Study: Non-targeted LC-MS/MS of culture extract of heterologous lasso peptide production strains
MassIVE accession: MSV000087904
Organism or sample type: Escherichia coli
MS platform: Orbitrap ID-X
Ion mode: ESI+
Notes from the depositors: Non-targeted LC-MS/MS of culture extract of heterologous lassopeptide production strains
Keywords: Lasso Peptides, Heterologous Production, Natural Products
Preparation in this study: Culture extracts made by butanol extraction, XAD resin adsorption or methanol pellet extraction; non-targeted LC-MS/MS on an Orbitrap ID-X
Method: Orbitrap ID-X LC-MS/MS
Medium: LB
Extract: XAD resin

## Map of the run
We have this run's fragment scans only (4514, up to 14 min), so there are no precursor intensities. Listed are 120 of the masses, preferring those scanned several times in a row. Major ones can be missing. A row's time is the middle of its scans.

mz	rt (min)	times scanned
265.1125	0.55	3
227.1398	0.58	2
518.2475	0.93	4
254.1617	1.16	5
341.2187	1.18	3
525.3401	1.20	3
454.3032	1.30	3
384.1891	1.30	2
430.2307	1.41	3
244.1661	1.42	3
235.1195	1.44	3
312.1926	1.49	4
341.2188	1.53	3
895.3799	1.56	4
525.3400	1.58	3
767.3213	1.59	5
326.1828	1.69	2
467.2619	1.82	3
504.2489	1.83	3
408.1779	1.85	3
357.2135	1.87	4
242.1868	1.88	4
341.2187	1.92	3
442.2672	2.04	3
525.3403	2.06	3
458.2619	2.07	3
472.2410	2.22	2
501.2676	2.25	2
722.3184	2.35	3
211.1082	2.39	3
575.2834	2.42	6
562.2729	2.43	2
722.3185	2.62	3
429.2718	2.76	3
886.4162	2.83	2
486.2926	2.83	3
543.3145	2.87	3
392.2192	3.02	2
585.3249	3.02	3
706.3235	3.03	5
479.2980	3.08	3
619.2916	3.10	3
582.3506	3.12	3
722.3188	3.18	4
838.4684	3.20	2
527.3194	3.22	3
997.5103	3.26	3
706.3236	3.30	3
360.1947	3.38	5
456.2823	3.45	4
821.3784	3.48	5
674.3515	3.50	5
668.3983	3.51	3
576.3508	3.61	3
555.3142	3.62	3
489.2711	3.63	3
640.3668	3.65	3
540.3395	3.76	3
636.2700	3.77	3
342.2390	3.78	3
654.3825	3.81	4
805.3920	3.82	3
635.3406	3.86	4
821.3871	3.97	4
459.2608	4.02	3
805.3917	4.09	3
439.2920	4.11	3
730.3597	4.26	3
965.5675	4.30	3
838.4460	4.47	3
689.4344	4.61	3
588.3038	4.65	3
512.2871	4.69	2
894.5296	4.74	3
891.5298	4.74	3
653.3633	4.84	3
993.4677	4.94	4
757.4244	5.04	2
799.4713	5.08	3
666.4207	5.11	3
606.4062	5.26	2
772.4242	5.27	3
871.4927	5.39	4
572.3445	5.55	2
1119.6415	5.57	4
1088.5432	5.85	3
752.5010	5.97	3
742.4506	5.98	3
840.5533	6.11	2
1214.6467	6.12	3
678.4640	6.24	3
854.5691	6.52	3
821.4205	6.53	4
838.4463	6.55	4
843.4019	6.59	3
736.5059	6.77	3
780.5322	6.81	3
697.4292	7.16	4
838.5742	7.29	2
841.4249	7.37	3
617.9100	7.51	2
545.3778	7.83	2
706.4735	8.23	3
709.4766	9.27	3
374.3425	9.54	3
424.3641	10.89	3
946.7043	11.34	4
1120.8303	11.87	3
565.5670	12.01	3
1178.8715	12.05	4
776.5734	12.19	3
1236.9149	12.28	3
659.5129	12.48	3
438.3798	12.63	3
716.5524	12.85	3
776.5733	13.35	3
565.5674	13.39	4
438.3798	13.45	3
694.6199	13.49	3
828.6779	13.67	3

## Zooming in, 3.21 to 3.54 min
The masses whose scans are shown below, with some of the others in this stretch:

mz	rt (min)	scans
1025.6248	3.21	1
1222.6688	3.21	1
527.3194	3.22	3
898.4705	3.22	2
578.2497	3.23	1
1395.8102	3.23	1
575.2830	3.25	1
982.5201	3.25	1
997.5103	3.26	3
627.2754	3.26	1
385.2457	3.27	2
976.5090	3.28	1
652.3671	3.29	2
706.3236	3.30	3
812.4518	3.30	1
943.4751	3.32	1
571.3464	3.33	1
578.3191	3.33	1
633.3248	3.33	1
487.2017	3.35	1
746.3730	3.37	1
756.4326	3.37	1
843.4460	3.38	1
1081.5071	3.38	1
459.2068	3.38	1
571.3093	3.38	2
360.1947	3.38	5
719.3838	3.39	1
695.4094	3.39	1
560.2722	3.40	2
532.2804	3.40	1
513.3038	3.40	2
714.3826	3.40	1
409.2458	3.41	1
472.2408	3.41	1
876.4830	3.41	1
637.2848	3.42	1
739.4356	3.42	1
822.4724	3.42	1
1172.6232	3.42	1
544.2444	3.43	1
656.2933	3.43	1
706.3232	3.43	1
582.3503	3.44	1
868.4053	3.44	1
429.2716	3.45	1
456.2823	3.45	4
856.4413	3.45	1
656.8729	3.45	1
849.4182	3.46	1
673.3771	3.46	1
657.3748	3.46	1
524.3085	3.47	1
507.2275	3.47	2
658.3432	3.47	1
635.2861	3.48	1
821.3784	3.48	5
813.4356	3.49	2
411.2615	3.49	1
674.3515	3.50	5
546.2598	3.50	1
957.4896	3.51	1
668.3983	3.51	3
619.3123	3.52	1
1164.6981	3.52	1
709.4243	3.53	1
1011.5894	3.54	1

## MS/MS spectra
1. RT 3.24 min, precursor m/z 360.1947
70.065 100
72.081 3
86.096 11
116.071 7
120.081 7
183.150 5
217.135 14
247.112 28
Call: [M+H]+ of C19H25N3O4; probably Pro-Phe-Pro, O=C(NC(Cc1ccccc1)C(=O)N1CCCC1C(=O)O)C1CCCN1 or a near isomer. Likely class: Polypeptides.
Peaks:
70.065 = C4H8N+
86.096 = C5H12N+
116.071 = C5H10NO2+
120.081 = C8H10N+
183.150 = C10H19N2O+
217.135 = C13H17N2O+
247.112 = C18H15O+

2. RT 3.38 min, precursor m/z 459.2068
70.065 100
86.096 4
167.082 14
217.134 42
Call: Ion formula probably C23H31N4O4S+.
Peaks:
70.065 = C4H8N+
86.096 = C5H12N+
167.082 = C8H11N2O2+
217.134 = C13H17N2O+

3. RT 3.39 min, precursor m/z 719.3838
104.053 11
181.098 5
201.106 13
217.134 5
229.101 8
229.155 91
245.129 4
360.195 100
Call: Appears at about the same time as scan 1, and together they fit one molecule, C19H25N3O4, as [M+H]+ there and [2M+H]+ here. Without that clue: Ion C32H59N6O8S2+, likely [2M+H]+ of C16H29N3O4S; structure open. Another ion of the same compound would help confirm this.
Peaks:
104.053 = C4H10NS+
181.098 = C9H13N2O2+
201.106 = C9H17N2OS+
217.134 = C13H17N2O+
229.155 = C11H21N2O3+

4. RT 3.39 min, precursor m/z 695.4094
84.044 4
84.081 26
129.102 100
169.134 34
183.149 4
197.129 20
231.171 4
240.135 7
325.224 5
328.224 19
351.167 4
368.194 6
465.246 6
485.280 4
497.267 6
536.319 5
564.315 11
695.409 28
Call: Ion C32H55N8O9+, likely [M+H]+ of C32H54N8O9; structure open.
Peaks:
84.044 = C4H6NO+
84.081 = C5H10N+
129.102 = C6H13N2O+
169.134 = C9H17N2O+
197.129 = C10H17N2O2+
231.171 = C11H23N2O3+
240.135 = C11H18N3O3+
368.194 = C16H26N5O5+
465.246 = C21H33N6O6+
497.267 = C17H37N8O9+
536.319 = C25H42N7O6+
695.409 = C32H55N8O9+ precursor

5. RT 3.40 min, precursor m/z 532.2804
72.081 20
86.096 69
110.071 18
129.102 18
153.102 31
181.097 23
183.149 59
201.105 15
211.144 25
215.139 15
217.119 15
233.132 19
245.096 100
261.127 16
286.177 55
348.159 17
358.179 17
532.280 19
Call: Low-mass fragments fit 153.102 C8H13N2O+, 129.102 C6H13N2O+, 110.071 C5H8N3+, 86.096 C5H12N+, 72.081 C4H10N+. Often a marker: 110.071 (histidine immonium), 86.096 (leucine or isoleucine immonium); isomers are possible.

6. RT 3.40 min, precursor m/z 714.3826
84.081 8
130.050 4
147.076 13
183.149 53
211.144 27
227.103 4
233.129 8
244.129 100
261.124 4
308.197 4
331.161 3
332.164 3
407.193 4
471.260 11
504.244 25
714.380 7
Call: Ion formula probably C35H52N7O9+.
Peaks:
84.081 = C5H10N+
147.076 = C5H11N2O3+
183.149 = C10H19N2O+
211.144 = C11H19N2O2+
227.103 = C10H15N2O4+
233.129 = C13H17N2O2+
244.129 = C10H18N3O4+
504.244 = C24H34N5O7+
714.380 = C35H52N7O9+ precursor

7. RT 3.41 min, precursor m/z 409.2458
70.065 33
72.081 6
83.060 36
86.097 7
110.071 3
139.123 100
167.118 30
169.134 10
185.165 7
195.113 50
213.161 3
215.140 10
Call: Ion C20H33N4O5+, likely [M+H]+ of C20H32N4O5; structure open. Likely class: Carboxylic acids and derivatives.
Peaks:
70.065 = C4H8N+
72.081 = C4H10N+
83.060 = C4H7N2+
86.097 = C5H12N+
139.123 = C8H15N2+
167.118 = C9H15N2O+
169.134 = C9H17N2O+
185.165 = C10H21N2O+
195.113 = C10H15N2O2+
215.140 = C10H19N2O3+

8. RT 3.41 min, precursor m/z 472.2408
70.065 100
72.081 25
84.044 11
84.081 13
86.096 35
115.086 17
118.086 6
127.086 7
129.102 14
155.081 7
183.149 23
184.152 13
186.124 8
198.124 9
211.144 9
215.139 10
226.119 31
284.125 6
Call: Ion C20H34N5O8+, likely [M+H]+ of C20H33N5O8; structure open.
Structure candidates for C20H33N5O8 [M+H]+, most likely first:
0.12 CC(C)C(NC(=O)C(CCC(=O)O)NC(=O)C(CCC(N)=O)NC(=O)C1CCCN1)C(=O)O (in silico)
0.88 none of these
Peaks:
70.065 = C4H8N+
72.081 = C4H10N+
84.044 = C4H6NO+
84.081 = C5H10N+
86.096 = C5H12N+
115.086 = C5H11N2O+
118.086 = C5H12NO2+
127.086 = C6H11N2O+
129.102 = C6H13N2O+
155.081 = C7H11N2O2+
183.149 = C10H19N2O+
186.124 = C8H16N3O2+
198.124 = C9H16N3O2+
211.144 = C11H19N2O2+
215.139 = C10H19N2O3+
226.119 = C10H16N3O3+
284.125 = C12H18N3O5+

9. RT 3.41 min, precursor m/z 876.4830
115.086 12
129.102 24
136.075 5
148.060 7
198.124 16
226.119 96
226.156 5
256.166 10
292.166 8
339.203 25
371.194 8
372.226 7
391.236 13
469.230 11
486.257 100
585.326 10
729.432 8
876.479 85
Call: Ion C41H66N9O12+, likely [M+H]+ of C41H65N9O12; structure open.
Peaks:
115.086 = C5H11N2O+
129.102 = C6H13N2O+
136.075 = C8H10NO+
148.060 = C5H10NO4+
198.124 = C9H16N3O2+
226.119 = C10H16N3O3+
226.156 = C11H20N3O2+
256.166 = C12H22N3O3+
292.166 = C15H22N3O3+
876.479 = C41H66N9O12+ precursor

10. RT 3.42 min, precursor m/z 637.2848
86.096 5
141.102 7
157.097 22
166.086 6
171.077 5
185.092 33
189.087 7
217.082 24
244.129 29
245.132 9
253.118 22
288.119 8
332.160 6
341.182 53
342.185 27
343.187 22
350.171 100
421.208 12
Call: Ion C28H41N6O11+, likely [M+H]+ of C28H40N6O11; structure open. Likely class: Polypeptides.
Peaks:
86.096 = C5H12N+
141.102 = C7H13N2O+
157.097 = C7H13N2O2+
166.086 = C9H12NO2+
171.077 = C7H11N2O3+
185.092 = C8H13N2O3+
189.087 = C7H13N2O4+
217.082 = C8H13N2O5+
244.129 = C10H18N3O4+
253.118 = C12H17N2O4+
288.119 = C11H18N3O6+
332.160 = C17H22N3O4+
342.185 = C24H24NO+
350.171 = C17H24N3O5+

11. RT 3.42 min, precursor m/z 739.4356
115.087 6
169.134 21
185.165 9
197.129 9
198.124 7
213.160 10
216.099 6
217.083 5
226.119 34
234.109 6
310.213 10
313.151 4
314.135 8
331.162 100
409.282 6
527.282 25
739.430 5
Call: Ion C34H59N8O10+, likely [M+H]+ of C34H58N8O10; structure open.
Peaks:
115.087 = C5H11N2O+
169.134 = C9H17N2O+
185.165 = C10H21N2O+
197.129 = C10H17N2O2+
198.124 = C9H16N3O2+
213.160 = C11H21N2O2+
226.119 = C10H16N3O3+
310.213 = C16H28N3O3+
527.282 = C23H39N6O8+
739.430 = C34H59N8O10+ precursor

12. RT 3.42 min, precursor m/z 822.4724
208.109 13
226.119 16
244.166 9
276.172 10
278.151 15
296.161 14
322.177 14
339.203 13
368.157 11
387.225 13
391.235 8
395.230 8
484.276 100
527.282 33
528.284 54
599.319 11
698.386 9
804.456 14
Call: No annotation.

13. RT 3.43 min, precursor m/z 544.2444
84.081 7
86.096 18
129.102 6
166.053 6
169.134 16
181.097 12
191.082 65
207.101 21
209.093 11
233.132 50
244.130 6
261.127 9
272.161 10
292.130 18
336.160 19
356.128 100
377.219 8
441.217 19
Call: Ion C23H38N5O8S+, likely [M+H]+ of C23H37N5O8S; structure open.
Peaks:
84.081 = C5H10N+
86.096 = C5H12N+
129.102 = C6H13N2O+
166.053 = C5H12NO3S+
169.134 = C9H17N2O+
181.097 = C9H13N2O2+
191.082 = C10H11N2O2+
207.101 = C10H13N3O2+•
209.093 = C10H13N2O3+
244.130 = C10H18N3O4+
272.161 = C12H22N3O4+
292.130 = C14H18N3O4+
356.128 = C15H22N3O5S+
377.219 = C19H29N4O4+
441.217 = C20H33N4O5S+

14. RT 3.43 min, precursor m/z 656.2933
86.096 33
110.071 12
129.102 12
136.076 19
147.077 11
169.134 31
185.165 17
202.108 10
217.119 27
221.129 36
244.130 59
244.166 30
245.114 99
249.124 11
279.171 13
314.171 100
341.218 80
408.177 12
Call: Low-mass fragments fit 169.134 C9H17N2O+, 147.077 C5H11N2O3+, 136.076 C8H10NO+, 129.102 C6H13N2O+, 110.071 C5H8N3+, 86.096 C5H12N+. Often a marker: 136.076 (tyrosine immonium), 86.096 (leucine or isoleucine immonium); isomers are possible.

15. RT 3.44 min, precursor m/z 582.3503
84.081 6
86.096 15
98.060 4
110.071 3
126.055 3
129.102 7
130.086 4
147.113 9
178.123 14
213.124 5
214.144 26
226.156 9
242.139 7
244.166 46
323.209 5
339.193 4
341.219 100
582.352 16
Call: Ion C28H48N5O8+, likely [M+H]+ of C28H47N5O8; structure open. Likely class: Polypeptides.
Peaks:
84.081 = C5H10N+
86.096 = C5H12N+
129.102 = C6H13N2O+
147.113 = C6H15N2O2+
178.123 = C11H16NO+
213.124 = C10H17N2O3+
214.144 = C11H20NO3+
226.156 = C11H20N3O2+
244.166 = C11H22N3O3+
323.209 = C16H27N4O3+
341.219 = C16H29N4O4+
582.352 = C28H48N5O8+ precursor

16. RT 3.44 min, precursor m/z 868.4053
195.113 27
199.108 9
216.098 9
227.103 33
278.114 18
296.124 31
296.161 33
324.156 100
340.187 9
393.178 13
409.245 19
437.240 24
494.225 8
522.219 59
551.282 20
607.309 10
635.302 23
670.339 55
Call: Ion formula probably C37H58N9O15+. A better scan would help confirm this.
Peaks:
195.113 = C10H15N2O2+
199.108 = C9H15N2O3+
216.098 = C8H14N3O4+
227.103 = C10H15N2O4+
340.187 = C16H26N3O5+

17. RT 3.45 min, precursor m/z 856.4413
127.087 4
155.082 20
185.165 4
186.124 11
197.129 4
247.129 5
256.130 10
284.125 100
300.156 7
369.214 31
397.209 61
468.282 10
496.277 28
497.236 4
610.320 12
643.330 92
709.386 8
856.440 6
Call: Ion C37H62N9O14+, likely [M+H]+ of C37H61N9O14; structure open. Likely class: Carboxylic acids and derivatives.
Structure candidates for C37H61N9O14 [M+H]+, most likely first:
0.07 CCC(C)C(NC(=O)C(CCC(=O)O)NC(=O)CNC(=O)C1CCCN1C(=O)C(NC(=O)C(N)CC(N)=O)C(C)C)C(=O)NC(C(=O)NC(CCC(=O)O)C(=O)O)C(C)C (in silico)
0.04 CC(C)CC(NC(=O)C(CCC(=O)O)NC(=O)CNC(=O)C1CCCN1C(=O)C(NC(=O)C(N)CC(N)=O)C(C)C)C(=O)NC(C(=O)NC(CCC(=O)O)C(=O)O)C(C)C (in silico)
0.89 none of these
Peaks:
127.087 = C6H11N2O+
155.082 = C7H11N2O2+
186.124 = C8H16N3O2+
197.129 = C10H17N2O2+
856.440 = C37H62N9O14+ precursor

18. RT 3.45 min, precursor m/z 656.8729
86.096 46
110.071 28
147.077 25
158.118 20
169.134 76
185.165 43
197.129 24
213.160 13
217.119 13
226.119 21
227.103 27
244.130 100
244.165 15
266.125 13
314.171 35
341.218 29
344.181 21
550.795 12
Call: Low-mass fragments fit 169.134 C9H17N2O+, 158.118 C8H16NO2+, 147.077 C5H11N2O3+, 110.071 C5H8N3+, 86.096 C5H12N+. Often a marker: 110.071 (histidine immonium), 86.096 (leucine or isoleucine immonium); isomers are possible.

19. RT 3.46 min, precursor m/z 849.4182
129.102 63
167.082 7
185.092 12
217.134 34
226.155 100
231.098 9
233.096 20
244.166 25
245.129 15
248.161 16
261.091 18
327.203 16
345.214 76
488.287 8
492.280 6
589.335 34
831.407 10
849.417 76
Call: Low-mass fragments fit 167.082 C8H11N2O2+, 129.102 C6H13N2O+.

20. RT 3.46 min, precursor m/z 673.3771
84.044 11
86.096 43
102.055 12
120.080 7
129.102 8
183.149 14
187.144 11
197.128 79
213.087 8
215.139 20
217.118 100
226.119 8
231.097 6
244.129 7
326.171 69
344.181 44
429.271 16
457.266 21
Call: Ion formula probably C30H53N6O11+.
Structure candidates for C30H52N6O11 [M+H]+, most likely first:
0.05 CCC(C)C(NC(=O)C(C)NC(=O)C(NC(=O)C(CCC(=O)O)NC(=O)C(CCC(=O)O)NC(=O)C(N)CC(C)C)C(C)C)C(=O)O
0.05 CCC(C)C(N)C(=O)NC(C(=O)NC(CCC(=O)O)C(=O)NC(C(=O)N1CCCC1C(=O)NC(C(=O)O)C(C)O)C(C)CC)C(C)O (in silico)
0.04 CCC(C)C(N)C(=O)NC(C(=O)NC(CCC(=O)O)C(=O)NC(CC(C)C)C(=O)N1CCCC1C(=O)NC(C(=O)O)C(C)O)C(C)O (in silico)
0.04 CC(C)CC(NC(=O)C(CC(=O)O)NC(=O)C(C)NC(=O)C(CC(C)C)NC(=O)C(CC(C)C)NC(=O)C(N)CCC(=O)O)C(=O)O
0.82 none of these
Peaks:
84.044 = C4H6NO+
86.096 = C5H12N+
102.055 = C4H8NO2+
120.080 = C8H10N+
129.102 = C6H13N2O+
183.149 = C10H19N2O+
187.144 = C9H19N2O2+
197.128 = C10H17N2O2+
213.087 = C9H13N2O4+
215.139 = C10H19N2O3+
217.118 = C9H17N2O4+
226.119 = C10H16N3O3+
231.097 = C9H15N2O5+
244.129 = C10H18N3O4+
326.171 = C15H24N3O5+
344.181 = C15H26N3O6+

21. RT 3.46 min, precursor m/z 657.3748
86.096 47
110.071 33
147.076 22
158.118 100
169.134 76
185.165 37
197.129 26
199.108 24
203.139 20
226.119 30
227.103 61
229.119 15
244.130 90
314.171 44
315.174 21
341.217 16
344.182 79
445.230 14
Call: Low-mass fragments fit 169.134 C9H17N2O+, 158.118 C8H16NO2+, 147.076 C5H11N2O3+, 110.071 C5H8N3+, 86.096 C5H12N+. Often a marker: 110.071 (histidine immonium), 86.096 (leucine or isoleucine immonium); isomers are possible.

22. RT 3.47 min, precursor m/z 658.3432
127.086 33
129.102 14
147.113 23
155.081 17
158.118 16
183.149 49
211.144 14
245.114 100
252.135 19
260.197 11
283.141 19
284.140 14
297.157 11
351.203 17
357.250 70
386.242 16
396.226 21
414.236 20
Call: Ion C28H48N7O11+, likely [M+H]+ of C28H47N7O11; structure open. A better scan would help confirm this.
Peaks:
127.086 = C6H11N2O+
129.102 = C6H13N2O+
147.113 = C6H15N2O2+
155.081 = C7H11N2O2+
158.118 = C8H16NO2+
183.149 = C10H19N2O+
211.144 = C11H19N2O2+
252.135 = C12H18N3O3+
260.197 = C12H26N3O3+
283.141 = C12H19N4O4+
284.140 = C16H18N3O2+
297.157 = C13H21N4O4+
351.203 = C17H27N4O4+
357.250 = C17H33N4O4+
414.236 = C18H32N5O6+

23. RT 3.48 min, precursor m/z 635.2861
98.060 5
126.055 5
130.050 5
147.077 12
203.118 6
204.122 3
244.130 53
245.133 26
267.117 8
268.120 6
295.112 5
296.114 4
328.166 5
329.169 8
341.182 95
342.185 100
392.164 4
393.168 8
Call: Ion C29H43N6O8S+, likely [M+H]+ of C29H42N6O8S; structure open.
Structure candidates for C29H42N6O8S [M+H]+, most likely first:
0.10 CS(=O)CCC(N)C(=O)NC(Cc1ccccc1)C(=O)N1CCCC1C(=O)N1CCCC1C(=O)NC(CCC(N)=O)C(=O)O (in silico)
0.90 none of these
Peaks:
98.060 = C5H8NO+
126.055 = C6H8NO2+
130.050 = C5H8NO3+
147.077 = C5H11N2O3+
203.118 = C12H15N2O+
244.130 = C10H18N3O4+
268.120 = C14H14N5O+
329.169 = C19H25N2OS+
341.182 = C15H25N4O5+

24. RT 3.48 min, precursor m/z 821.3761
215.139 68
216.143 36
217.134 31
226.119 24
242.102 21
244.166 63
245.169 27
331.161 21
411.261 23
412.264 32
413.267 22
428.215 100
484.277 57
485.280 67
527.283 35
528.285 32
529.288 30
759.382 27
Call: Unknown.

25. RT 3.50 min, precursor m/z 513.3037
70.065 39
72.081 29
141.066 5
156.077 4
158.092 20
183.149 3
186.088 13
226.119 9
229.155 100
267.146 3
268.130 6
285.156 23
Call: Ion formula probably C23H41N6O7+.
Peaks:
70.065 = C4H8N+
72.081 = C4H10N+
141.066 = C6H9N2O2+
158.092 = C6H12N3O2+
186.088 = C7H12N3O3+
226.119 = C10H16N3O3+
229.155 = C11H21N2O3+
268.130 = C12H18N3O4+
285.156 = C12H21N4O4+

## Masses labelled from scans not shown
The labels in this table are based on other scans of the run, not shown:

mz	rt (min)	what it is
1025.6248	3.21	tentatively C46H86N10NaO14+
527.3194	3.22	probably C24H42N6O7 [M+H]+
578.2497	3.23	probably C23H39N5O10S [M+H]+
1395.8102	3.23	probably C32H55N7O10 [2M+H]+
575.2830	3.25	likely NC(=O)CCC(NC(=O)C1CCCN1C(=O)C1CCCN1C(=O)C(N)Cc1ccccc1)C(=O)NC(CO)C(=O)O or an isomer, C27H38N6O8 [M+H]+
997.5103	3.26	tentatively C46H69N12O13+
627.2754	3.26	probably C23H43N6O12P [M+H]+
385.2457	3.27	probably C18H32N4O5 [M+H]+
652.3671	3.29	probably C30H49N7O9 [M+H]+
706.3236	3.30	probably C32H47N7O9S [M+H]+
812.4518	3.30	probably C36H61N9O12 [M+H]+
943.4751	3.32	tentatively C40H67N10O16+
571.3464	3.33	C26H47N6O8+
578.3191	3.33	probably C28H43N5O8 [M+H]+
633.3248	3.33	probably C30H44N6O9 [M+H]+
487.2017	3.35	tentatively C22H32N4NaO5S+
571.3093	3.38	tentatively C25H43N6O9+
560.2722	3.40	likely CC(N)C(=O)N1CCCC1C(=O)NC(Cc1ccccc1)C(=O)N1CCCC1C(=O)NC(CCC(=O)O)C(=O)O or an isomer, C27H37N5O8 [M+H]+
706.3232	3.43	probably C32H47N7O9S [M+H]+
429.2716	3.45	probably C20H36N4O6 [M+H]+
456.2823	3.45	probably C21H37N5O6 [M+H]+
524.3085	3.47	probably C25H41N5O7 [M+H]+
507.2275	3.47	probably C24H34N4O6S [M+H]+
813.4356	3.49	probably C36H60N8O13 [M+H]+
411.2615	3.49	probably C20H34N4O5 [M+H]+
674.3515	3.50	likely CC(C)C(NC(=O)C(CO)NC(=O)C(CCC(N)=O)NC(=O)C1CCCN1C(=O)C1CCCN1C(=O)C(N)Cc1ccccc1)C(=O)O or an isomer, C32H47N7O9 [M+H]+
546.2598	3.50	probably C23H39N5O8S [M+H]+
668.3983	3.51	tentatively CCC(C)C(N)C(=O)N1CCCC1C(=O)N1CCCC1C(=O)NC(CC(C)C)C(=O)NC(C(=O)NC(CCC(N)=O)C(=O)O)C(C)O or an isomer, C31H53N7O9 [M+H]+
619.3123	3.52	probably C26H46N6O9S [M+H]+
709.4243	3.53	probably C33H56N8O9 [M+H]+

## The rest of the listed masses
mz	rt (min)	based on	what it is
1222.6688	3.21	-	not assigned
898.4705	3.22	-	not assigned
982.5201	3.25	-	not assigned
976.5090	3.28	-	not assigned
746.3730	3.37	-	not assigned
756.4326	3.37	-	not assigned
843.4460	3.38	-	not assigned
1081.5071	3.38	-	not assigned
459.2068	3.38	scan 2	tentatively C23H31N4O4S+
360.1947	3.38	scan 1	likely Pro-Phe-Pro or an isomer, C19H25N3O4 [M+H]+
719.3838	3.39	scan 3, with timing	probably C16H29N3O4S [2M+H]+, though it may just be [2M+H]+ of the molecule that gives 360.1947 (likely Pro-Phe-Pro or an isomer)
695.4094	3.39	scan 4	probably C32H54N8O9 [M+H]+
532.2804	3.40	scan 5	not assigned
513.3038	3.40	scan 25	tentatively C23H41N6O7+
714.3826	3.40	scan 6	tentatively C35H52N7O9+
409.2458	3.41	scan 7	probably C20H32N4O5 [M+H]+
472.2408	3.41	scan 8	probably C20H33N5O8 [M+H]+
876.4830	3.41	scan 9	probably C41H65N9O12 [M+H]+
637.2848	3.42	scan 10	probably C28H40N6O11 [M+H]+
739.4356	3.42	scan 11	probably C34H58N8O10 [M+H]+
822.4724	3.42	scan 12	not assigned
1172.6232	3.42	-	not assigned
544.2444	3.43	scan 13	probably C23H37N5O8S [M+H]+
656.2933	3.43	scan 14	not assigned
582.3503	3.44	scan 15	probably C28H47N5O8 [M+H]+
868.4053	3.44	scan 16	tentatively C37H58N9O15+
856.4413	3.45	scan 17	probably C37H61N9O14 [M+H]+
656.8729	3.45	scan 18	not assigned
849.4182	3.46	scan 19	not assigned
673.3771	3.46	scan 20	tentatively C30H53N6O11+
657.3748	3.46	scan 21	not assigned
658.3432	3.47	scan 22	probably C28H47N7O11 [M+H]+
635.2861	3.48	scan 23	probably C29H42N6O8S [M+H]+
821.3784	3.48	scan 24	not assigned
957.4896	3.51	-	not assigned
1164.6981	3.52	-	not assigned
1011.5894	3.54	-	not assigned